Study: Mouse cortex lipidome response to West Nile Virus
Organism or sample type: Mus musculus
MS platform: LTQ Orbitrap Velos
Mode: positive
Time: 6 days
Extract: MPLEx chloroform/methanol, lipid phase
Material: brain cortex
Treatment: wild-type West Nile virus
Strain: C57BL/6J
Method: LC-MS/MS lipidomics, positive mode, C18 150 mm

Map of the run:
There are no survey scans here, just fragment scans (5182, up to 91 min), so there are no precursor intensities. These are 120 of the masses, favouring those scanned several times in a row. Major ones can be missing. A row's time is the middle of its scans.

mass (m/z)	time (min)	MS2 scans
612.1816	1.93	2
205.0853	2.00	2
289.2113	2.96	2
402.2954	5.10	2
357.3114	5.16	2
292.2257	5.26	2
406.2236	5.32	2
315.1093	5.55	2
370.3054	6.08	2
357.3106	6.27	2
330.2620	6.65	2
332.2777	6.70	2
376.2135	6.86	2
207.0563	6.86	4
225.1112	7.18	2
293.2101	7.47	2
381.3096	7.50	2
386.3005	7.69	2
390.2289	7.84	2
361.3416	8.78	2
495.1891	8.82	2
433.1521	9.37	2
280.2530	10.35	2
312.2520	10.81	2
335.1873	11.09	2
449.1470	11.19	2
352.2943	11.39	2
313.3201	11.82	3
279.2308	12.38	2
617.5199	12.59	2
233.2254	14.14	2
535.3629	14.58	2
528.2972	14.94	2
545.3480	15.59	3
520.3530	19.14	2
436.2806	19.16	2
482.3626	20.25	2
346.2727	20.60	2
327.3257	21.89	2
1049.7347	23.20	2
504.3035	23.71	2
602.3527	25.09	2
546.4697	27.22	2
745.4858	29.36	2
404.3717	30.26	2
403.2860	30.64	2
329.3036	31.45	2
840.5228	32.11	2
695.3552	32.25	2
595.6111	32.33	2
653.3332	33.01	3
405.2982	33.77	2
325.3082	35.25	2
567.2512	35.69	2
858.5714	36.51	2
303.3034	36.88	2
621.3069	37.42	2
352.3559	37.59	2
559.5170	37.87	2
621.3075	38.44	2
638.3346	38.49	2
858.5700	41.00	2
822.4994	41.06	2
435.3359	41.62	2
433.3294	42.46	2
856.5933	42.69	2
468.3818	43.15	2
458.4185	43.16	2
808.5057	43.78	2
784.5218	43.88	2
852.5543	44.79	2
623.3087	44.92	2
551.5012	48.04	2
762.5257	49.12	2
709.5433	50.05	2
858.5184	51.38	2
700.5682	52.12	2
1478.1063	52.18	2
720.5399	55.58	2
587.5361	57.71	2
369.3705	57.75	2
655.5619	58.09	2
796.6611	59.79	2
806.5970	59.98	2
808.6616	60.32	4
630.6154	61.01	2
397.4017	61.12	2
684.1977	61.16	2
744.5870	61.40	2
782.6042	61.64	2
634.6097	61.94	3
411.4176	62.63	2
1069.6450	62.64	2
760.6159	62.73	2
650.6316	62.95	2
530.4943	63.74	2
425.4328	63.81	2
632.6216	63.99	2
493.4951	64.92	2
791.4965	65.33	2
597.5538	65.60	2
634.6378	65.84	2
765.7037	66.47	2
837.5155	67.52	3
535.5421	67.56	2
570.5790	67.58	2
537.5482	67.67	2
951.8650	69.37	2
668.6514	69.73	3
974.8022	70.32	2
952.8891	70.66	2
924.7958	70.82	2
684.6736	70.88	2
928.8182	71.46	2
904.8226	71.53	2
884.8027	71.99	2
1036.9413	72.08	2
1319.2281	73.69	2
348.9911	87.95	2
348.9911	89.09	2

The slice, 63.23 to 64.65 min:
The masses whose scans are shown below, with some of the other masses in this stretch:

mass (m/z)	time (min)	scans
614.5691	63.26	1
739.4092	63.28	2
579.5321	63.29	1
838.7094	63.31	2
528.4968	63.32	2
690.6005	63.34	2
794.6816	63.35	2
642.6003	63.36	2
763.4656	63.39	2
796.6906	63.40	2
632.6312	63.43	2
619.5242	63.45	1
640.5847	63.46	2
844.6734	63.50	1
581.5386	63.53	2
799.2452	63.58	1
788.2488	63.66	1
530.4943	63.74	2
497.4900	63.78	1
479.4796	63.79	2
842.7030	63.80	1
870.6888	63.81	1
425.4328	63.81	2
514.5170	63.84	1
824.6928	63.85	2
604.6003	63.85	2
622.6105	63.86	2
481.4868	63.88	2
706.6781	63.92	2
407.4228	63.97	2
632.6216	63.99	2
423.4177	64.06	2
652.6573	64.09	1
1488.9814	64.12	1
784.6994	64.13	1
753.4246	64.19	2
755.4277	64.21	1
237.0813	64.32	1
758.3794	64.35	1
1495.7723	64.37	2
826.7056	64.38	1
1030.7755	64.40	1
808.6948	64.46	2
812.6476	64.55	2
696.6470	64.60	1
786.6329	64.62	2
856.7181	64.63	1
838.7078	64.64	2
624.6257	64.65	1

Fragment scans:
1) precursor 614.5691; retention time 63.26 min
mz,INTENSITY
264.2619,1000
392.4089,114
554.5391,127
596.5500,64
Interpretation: Best ion formula, uncertain: C37H76NO5+. This scan alone may not settle the call.

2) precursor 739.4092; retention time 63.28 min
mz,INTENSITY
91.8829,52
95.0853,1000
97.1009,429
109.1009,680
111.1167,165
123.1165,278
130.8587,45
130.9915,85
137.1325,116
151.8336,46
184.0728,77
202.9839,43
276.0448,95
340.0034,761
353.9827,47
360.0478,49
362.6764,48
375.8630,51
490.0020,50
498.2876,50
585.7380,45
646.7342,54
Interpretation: Small ions: 137.1325 C10H17+, 123.1165 C9H15+, 111.1167 C8H15+, 109.1009 C8H13+, 97.1009 C7H13+, 95.0853 C7H11+.

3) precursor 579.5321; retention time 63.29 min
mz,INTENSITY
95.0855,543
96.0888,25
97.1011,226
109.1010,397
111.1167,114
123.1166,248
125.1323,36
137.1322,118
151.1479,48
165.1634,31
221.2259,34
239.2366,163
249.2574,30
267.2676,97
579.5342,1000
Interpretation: Best ion formula, uncertain: C37H71O4+.
Peak assignments: 579.5342 = precursor; 267.2676 = C18H35O+; 249.2574 = C18H33+; 239.2366 = C16H31O+; 221.2259 = C16H29+; 165.1634 = C12H21+; 151.1479 = C11H19+; 137.1322 = C10H17+; 125.1323 = C9H17+; 123.1166 = C9H15+; 111.1167 = C8H15+; 109.1010 = C8H13+; 97.1011 = C7H13+; 95.0855 = C7H11+

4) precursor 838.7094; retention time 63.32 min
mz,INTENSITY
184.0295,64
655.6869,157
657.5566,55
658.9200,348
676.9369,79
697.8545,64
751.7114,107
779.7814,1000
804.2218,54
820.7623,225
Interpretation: Ion formula C50H96NO8+; adduct and structure open. This scan alone may not settle the call.

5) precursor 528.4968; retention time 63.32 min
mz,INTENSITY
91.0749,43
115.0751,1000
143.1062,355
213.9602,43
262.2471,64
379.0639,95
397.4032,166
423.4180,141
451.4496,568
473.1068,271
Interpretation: Best ion formula, uncertain: C32H66NO4+.
Peak assignments: 451.4496 = C30H59O2+; 423.4180 = C28H55O2+; 397.4032 = C26H53O2+; 143.1062 = C8H15O2+; 115.0751 = C6H11O2+; 91.0749 = C4H11O2+

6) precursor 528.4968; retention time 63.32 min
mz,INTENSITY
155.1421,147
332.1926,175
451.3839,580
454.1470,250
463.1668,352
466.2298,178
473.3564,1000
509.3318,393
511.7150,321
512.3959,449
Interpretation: Best ion formula, uncertain: C32H66NO4+. This scan alone may not settle the call.

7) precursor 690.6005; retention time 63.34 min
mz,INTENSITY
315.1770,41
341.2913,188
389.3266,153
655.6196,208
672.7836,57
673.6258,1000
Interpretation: Best ion formula, uncertain: C43H80NO5+. This scan alone may not settle the call. Some main peaks are unassigned, so the spectrum may be mixed.

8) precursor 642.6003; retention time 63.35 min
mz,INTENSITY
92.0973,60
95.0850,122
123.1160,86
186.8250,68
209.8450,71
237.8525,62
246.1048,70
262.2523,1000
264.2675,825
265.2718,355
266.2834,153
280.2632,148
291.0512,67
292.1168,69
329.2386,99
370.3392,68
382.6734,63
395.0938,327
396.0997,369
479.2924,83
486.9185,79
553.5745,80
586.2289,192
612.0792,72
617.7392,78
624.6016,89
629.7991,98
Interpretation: Best ion formula, uncertain: C39H80NO5+. This scan alone may not settle the call.
Peak assignments: 280.2632 = C18H34NO+; 266.2834 = C18H36N+; 264.2675 = C18H34N+; 262.2523 = C18H32N+; 123.1160 = C9H15+; 95.0850 = C7H11+

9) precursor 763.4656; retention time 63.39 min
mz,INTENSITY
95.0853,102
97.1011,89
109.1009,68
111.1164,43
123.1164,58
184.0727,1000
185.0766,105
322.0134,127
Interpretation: Small ions: 123.1164 C9H15+, 109.1009 C8H13+, 97.1011 C7H13+, 95.0853 C7H11+.

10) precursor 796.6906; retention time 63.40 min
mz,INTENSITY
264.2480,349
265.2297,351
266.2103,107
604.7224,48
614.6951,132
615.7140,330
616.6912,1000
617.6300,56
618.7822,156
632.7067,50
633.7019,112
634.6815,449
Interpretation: Ion formula C48H92NO7+; adduct and structure open. What was isolated is the M+2 isotope of that ion.

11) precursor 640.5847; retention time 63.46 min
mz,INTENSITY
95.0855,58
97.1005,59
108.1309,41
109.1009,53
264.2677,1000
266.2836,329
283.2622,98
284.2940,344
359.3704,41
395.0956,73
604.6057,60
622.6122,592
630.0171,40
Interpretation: A weak lead: Cer 39:1;O4, C39H77NO5, [M+H]+.
Peak assignments: 284.2940 = C18H38NO+; 283.2622 = C18H35O2+; 266.2836 = C18H36N+; 264.2677 = C18H34N+; 109.1009 = C8H13+; 97.1005 = C7H13+; 95.0855 = C7H11+

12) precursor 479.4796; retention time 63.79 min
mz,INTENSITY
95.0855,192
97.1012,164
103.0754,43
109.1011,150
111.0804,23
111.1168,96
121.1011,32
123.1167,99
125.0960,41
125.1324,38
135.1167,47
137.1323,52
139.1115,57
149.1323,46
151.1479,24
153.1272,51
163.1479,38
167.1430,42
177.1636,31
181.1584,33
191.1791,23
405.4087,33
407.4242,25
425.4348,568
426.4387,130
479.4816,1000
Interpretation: Best ion formula, uncertain: C32H63O2+.
Peak assignments: 479.4816 = precursor; 425.4348 = C28H57O2+; 407.4242 = C28H55O+; 405.4087 = C28H53O+; 191.1791 = C14H23+; 181.1584 = C12H21O+; 177.1636 = C13H21+; 167.1430 = C11H19O+; 163.1479 = C12H19+; 153.1272 = C10H17O+; 151.1479 = C11H19+; 149.1323 = C11H17+; 139.1115 = C9H15O+; 137.1323 = C10H17+; 135.1167 = C10H15+; 125.1324 = C9H17+; 125.0960 = C8H13O+; 123.1167 = C9H15+; 121.1011 = C9H13+; 111.1168 = C8H15+; 111.0804 = C7H11O+; 109.1011 = C8H13+; 103.0754 = C5H11O2+; 97.1012 = C7H13+; 95.0855 = C7H11+

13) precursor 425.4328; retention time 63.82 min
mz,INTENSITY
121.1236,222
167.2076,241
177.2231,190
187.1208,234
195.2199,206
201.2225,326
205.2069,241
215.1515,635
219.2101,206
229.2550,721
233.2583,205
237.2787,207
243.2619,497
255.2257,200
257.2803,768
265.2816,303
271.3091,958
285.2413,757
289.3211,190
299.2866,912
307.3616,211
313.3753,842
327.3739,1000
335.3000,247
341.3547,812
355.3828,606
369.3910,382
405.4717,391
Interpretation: Best ion formula, uncertain: C28H57O2+. Some main peaks are unassigned, so the spectrum may be mixed.

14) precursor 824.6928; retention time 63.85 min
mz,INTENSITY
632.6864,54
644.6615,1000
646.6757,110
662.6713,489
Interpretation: Ion formula C49H94NO8+; adduct and structure open. This scan alone may not settle the call.

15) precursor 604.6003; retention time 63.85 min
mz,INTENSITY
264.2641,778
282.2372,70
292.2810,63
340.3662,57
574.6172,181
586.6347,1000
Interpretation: Best ion formula, uncertain: C40H78NO2+. Some main peaks are unassigned, so the spectrum may be mixed.

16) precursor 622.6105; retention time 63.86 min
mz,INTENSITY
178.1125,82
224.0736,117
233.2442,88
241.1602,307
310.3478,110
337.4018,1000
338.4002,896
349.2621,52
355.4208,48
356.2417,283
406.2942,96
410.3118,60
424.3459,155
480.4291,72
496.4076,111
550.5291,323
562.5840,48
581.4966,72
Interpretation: Best ion formula, uncertain: C40H80NO3+. Some main peaks are unassigned, so the spectrum may be mixed.

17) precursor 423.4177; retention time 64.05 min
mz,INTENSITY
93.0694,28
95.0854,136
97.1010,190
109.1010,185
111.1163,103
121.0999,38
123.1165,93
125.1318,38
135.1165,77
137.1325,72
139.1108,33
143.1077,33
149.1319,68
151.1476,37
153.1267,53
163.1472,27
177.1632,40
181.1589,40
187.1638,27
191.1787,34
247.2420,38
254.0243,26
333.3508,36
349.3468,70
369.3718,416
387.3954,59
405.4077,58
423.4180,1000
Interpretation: Best ion formula, uncertain: C28H55O2+. This scan alone may not settle the call.
Peak assignments: 423.4180 = precursor; 405.4077 = C28H53O+; 369.3718 = C24H49O2+; 349.3468 = C24H45O+; 333.3508 = C24H45+; 191.1787 = C14H23+; 181.1589 = C12H21O+; 177.1632 = C13H21+; 163.1472 = C12H19+; 153.1267 = C10H17O+; 151.1476 = C11H19+; 149.1319 = C11H17+; 139.1108 = C9H15O+; 137.1325 = C10H17+; 135.1165 = C10H15+; 125.1318 = C9H17+; 123.1165 = C9H15+; 121.0999 = C9H13+; 111.1163 = C8H15+; 109.1010 = C8H13+; 97.1010 = C7H13+; 95.0854 = C7H11+; 93.0694 = C7H9+

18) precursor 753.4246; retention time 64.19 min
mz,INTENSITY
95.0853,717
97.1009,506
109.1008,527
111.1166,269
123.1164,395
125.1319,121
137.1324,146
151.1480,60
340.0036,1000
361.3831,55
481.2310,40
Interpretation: Small ions: 151.1480 C11H19+, 137.1324 C10H17+, 125.1319 C9H17+, 123.1164 C9H15+, 111.1166 C8H15+, 109.1008 C8H13+, 97.1009 C7H13+, 95.0853 C7H11+.

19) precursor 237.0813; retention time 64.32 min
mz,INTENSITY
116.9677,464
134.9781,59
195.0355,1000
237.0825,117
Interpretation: Likely inorganic or metal-containing ion.

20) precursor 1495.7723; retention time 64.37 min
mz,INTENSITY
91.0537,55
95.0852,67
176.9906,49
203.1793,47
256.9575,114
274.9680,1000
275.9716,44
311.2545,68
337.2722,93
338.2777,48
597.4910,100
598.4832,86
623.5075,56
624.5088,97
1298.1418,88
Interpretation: Small ions: 95.0852 C7H11+, 91.0537 C7H7+.

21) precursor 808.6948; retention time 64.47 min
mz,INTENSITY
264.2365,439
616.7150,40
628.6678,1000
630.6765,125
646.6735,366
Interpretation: Ion formula C49H94NO7+; adduct and structure open. This scan alone may not settle the call.

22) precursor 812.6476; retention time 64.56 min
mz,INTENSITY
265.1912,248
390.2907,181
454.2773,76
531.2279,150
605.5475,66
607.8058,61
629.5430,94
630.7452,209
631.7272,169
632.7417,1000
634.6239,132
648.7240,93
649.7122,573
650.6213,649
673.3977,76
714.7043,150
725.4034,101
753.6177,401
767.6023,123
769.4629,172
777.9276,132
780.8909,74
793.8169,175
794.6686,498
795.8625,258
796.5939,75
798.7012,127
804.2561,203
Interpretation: Ion formula C47H91NO7P+; adduct and structure open. This scan alone may not settle the call.

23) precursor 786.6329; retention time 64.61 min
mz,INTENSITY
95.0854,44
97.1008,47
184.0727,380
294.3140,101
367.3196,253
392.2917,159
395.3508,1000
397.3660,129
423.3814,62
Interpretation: A weak lead: PE O-40:2, C45H88NO7P, [M+H]+.
Peak assignments: 423.3814 = C27H51O3+; 397.3660 = C25H49O3+; 395.3508 = C25H47O3+; 392.2917 = C20H43NO4P+; 367.3196 = C23H43O3+; 294.3140 = C20H40N+; 184.0727 = C5H15NO4P+; 97.1008 = C7H13+; 95.0854 = C7H11+

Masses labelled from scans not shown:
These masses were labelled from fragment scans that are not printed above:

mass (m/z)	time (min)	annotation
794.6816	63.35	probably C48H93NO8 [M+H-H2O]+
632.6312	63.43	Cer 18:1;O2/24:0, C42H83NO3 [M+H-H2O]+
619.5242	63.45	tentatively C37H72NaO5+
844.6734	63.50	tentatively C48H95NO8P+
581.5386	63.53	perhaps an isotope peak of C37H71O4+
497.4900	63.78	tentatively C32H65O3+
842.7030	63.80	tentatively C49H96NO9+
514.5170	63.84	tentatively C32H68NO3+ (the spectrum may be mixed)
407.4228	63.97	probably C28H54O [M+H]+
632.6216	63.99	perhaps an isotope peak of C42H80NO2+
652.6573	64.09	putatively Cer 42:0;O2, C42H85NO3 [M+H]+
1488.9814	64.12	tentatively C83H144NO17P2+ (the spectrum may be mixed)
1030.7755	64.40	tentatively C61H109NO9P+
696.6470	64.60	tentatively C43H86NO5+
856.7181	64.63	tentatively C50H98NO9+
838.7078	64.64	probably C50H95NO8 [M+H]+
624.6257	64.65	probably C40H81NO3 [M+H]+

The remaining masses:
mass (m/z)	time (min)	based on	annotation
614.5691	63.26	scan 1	tentatively C37H76NO5+
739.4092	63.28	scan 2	unassigned
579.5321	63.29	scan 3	tentatively C37H71O4+
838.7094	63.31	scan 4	probably C50H96NO8+
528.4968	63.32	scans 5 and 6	tentatively C32H66NO4+
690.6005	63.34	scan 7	tentatively C43H80NO5+ (the spectrum may be mixed)
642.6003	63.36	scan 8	tentatively C39H80NO5+
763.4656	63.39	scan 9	unassigned
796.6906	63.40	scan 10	perhaps an isotope peak of C48H92NO7+
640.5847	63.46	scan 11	tentatively Cer 39:1;O4, C39H77NO5 [M+H]+
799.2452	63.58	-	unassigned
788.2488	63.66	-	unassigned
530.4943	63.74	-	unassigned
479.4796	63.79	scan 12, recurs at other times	tentatively C32H63O2+ (perhaps background, or a peak's tail)
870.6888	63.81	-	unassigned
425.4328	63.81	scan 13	tentatively C28H57O2+ (the spectrum may be mixed)
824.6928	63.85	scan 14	probably C49H94NO8+
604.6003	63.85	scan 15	tentatively C40H78NO2+ (the spectrum may be mixed)
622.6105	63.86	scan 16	tentatively C40H80NO3+ (the spectrum may be mixed)
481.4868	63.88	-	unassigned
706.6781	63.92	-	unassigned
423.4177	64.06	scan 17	tentatively C28H55O2+
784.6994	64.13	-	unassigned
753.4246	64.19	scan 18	unassigned
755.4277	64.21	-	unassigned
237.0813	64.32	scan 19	probably an inorganic or metal-containing ion
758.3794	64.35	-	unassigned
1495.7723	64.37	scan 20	unassigned
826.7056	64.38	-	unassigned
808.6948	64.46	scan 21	probably C49H94NO7+
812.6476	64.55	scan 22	probably C47H91NO7P+
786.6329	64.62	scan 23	tentatively PE O-40:2, C45H88NO7P [M+H]+